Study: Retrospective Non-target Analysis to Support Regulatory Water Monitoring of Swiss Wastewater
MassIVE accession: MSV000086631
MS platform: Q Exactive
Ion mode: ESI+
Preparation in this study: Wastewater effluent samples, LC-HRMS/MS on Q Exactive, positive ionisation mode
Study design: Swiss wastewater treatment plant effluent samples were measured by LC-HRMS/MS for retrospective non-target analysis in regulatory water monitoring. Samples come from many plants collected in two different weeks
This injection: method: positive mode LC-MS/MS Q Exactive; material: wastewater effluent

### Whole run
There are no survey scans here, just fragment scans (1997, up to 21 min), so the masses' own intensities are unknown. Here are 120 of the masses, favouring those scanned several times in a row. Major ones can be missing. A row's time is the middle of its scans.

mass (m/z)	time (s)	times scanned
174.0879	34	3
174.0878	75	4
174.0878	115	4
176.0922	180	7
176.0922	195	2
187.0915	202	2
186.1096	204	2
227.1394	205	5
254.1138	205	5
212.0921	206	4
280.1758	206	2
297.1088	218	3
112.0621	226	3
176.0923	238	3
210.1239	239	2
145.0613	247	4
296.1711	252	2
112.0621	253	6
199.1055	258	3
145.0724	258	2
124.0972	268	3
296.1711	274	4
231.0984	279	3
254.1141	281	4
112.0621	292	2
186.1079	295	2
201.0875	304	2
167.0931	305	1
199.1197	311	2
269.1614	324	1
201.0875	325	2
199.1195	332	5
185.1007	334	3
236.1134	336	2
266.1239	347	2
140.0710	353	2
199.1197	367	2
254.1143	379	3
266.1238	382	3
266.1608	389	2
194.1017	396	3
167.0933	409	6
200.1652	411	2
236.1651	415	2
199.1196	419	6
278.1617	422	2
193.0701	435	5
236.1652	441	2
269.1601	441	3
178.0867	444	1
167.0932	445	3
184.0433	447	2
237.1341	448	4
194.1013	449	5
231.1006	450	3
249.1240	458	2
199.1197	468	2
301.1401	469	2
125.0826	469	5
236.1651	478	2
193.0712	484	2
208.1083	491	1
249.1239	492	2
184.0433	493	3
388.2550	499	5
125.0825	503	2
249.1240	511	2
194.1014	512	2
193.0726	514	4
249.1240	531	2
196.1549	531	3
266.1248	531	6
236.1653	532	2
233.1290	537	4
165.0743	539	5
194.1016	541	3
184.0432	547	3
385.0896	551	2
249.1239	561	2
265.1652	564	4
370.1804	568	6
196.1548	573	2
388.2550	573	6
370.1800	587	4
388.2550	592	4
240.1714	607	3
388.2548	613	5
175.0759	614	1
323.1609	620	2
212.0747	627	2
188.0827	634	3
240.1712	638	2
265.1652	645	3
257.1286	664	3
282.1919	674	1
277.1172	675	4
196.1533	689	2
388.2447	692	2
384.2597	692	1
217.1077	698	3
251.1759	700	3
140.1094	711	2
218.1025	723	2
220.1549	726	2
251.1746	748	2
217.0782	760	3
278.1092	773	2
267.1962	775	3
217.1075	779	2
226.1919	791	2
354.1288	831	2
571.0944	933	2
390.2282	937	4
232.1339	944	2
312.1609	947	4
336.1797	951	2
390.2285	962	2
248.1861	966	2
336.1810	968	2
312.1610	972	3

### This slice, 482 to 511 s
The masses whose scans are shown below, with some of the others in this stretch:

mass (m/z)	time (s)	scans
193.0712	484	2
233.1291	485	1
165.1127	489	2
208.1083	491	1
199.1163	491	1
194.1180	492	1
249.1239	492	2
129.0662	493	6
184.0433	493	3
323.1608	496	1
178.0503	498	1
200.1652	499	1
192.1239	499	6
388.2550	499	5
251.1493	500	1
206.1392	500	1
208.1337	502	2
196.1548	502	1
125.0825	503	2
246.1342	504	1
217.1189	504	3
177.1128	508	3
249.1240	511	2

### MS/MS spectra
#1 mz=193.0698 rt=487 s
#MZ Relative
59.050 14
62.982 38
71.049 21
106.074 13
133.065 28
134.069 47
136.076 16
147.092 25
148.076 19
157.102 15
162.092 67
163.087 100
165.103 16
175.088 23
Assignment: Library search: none. No confident formula. Fragments with one fitting formula: 71.049 C4H7O+, 59.050 C3H7O+.

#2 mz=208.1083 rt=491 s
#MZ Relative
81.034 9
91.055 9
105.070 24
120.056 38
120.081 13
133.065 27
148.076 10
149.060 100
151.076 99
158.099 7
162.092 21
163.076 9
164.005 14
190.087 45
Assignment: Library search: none. No confident formula. Fragments with one fitting formula: 162.092 C10H12NO+, 151.076 C9H11O2+, 120.081 C8H10N+, 120.056 C6H6N3+, 105.070 C8H9+.

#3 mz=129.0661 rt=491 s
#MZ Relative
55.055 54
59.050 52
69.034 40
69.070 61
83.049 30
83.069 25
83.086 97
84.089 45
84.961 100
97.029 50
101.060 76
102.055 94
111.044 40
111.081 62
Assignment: The ion is C5H9N2O2+.

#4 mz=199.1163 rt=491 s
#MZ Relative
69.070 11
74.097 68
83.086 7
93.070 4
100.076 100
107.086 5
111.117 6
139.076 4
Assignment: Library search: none. No confident formula. Fragments with one fitting formula: 111.117 C8H15+, 100.076 C5H10NO+, 83.086 C6H11+, 74.097 C4H12N+, 69.070 C5H9+.

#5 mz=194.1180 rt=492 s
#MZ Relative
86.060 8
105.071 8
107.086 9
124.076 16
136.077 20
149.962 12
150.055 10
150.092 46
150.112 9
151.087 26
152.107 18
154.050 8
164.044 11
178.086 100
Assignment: The ion is C11H16NO2+. Estimated probability 0.98.

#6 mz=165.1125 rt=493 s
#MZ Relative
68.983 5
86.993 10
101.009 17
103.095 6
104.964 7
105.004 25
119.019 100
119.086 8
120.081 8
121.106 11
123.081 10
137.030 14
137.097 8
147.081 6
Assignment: Tentative composition C7H17O4+. This spectrum alone may not be enough to confirm it. Some main peaks are unassigned, so the spectrum may be mixed.

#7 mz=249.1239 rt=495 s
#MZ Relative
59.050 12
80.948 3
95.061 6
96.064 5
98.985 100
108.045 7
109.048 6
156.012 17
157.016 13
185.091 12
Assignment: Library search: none. No confident formula. Fragments with one fitting formula: 108.045 C6H6NO+, 95.061 C5H7N2+, 59.050 C3H7O+.

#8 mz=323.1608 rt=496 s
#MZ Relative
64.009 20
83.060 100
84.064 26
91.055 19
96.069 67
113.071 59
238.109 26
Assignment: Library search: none. Candidate ion formulas, none certain: C16H23N2O5+ 0.77. The first would be C16H22N2O5 as [M+H]+. Fragments with one fitting formula: 113.071 C5H9N2O+, 91.055 C7H7+, 83.060 C4H7N2+. Often a marker: 91.055 (benzyl or tropylium); isomers are possible.

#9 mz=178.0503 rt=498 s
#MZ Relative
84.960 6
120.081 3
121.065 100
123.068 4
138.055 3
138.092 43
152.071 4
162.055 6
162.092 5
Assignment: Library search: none. No confident formula.

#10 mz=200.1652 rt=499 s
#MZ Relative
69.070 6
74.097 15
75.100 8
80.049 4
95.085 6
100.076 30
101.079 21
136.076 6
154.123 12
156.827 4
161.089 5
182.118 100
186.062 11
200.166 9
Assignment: C11H22NO2+; most likely C11H21NO2 as [M+H]+. No structure assigned. Some main peaks are unassigned, so the spectrum may be mixed.

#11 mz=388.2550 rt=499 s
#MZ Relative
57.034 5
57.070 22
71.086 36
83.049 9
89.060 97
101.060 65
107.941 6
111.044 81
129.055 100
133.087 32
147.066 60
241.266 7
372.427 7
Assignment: Reads as magnesium adduct ion (MgC18H38NO6+). Estimated probability 0.58.

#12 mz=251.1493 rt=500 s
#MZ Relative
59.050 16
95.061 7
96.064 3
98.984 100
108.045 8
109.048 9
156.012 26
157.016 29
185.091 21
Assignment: The ion is C11H23O6+. A better scan would help confirm this. Some main peaks are unassigned, so the spectrum may be mixed.

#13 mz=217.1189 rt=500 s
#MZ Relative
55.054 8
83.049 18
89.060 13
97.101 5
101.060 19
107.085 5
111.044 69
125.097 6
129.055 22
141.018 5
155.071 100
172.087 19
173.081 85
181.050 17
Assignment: Tentative composition C9H17N2O4+. A better scan would help confirm this. Estimated probability 0.82.

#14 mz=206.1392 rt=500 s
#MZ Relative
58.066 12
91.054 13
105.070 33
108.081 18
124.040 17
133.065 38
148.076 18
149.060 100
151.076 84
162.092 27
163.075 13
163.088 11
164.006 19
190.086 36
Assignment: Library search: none. No confident formula. Fragments with one fitting formula: 58.066 C3H8N+.

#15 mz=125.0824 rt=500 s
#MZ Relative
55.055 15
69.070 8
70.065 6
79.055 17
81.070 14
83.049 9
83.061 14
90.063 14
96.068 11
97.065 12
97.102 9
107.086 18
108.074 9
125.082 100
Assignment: Tentative composition C5H9N4+. This spectrum alone may not be enough to confirm it.

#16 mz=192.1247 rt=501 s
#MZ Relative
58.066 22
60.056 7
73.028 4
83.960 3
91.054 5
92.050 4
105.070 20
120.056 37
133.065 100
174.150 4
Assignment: Tentative composition C9H14N5+. A better scan would help confirm this.

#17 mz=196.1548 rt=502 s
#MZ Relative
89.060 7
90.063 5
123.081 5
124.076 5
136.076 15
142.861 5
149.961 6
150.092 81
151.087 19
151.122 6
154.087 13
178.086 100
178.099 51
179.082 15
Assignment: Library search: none. No confident formula.

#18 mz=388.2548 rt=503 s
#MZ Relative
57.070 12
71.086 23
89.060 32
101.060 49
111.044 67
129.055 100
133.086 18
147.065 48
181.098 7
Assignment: Reads as magnesium adduct ion (MgC18H38NO6+). Estimated probability 0.58.

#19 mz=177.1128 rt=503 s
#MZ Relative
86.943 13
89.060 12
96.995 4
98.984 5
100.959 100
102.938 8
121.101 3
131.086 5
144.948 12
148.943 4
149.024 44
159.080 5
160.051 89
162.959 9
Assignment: Tentative composition C8H17O4+. This spectrum alone may not be enough to confirm it. Some main peaks are unassigned, so the spectrum may be mixed.

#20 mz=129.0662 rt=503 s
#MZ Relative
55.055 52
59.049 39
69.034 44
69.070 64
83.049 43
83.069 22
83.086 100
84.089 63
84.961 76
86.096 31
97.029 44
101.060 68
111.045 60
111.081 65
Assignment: The ion is C5H9N2O2+.

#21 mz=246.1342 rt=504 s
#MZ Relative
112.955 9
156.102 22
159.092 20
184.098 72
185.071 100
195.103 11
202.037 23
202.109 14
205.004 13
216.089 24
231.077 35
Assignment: Tentative composition C11H20NO5+. A better scan would help confirm this. Some main peaks are unassigned, so the spectrum may be mixed.

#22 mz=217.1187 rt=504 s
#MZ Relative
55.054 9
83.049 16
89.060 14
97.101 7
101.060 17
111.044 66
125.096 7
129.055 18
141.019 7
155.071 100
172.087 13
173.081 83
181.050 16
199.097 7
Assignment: Tentative composition C9H17N2O4+. A better scan would help confirm this. Estimated probability 0.81.

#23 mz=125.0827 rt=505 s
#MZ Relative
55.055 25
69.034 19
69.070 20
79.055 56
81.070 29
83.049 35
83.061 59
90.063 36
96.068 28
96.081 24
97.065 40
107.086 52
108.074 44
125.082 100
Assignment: Tentative composition C5H9N4+. This spectrum alone may not be enough to confirm it.

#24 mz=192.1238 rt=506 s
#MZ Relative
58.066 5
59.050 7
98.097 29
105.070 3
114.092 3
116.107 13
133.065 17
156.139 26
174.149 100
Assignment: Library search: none. No confident formula. Fragments with one fitting formula: 116.107 C6H14NO+, 98.097 C6H12N+, 59.050 C3H7O+.

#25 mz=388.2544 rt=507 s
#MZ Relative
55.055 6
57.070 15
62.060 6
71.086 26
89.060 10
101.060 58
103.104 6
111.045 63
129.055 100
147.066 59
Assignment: Reads as magnesium adduct ion (MgC18H38NO6+). Estimated probability 0.58.

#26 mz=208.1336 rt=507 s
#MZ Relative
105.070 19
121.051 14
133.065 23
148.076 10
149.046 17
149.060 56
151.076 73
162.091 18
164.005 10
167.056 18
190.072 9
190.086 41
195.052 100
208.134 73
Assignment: The ion is C12H18NO2+.

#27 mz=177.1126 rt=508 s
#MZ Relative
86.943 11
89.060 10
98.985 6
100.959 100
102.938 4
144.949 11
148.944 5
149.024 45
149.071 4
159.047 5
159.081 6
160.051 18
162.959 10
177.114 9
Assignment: Tentative composition C8H17O4+. This spectrum alone may not be enough to confirm it. Some main peaks are unassigned, so the spectrum may be mixed.

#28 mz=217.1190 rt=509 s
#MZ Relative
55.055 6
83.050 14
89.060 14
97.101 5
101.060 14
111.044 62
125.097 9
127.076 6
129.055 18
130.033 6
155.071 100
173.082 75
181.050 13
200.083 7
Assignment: Tentative composition C9H17N2O4+. A better scan would help confirm this. Estimated probability 0.82.

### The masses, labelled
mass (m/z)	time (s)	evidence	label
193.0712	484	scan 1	unknown
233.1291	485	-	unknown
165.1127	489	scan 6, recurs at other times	tentatively C7H17O4+ (the spectrum may be mixed) (perhaps background, or a peak's tail)
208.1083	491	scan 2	unknown
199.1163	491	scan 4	unknown
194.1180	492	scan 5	C11H16NO2+
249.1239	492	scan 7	unknown
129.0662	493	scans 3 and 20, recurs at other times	probably C5H9N2O2+ (perhaps background, or a peak's tail)
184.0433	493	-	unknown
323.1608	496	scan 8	unknown
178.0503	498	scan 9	unknown
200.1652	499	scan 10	probably C11H21NO2 [M+H]+ (the spectrum may be mixed)
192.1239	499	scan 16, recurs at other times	tentatively C9H14N5+ (perhaps background, or a peak's tail)
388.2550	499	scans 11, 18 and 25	probably a magnesium adduct ion
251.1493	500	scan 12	probably C11H23O6+ (the spectrum may be mixed)
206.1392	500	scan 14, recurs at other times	unknown (perhaps background, or a peak's tail)
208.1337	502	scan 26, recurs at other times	probably C12H18NO2+ (perhaps background, or a peak's tail)
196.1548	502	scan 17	unknown
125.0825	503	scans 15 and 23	tentatively C5H9N4+
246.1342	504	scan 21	tentatively C11H20NO5+ (the spectrum may be mixed)
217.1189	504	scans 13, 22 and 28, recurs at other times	tentatively C9H17N2O4+ (perhaps background, or a peak's tail)
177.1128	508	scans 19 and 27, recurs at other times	tentatively C8H17O4+ (the spectrum may be mixed) (perhaps background, or a peak's tail)
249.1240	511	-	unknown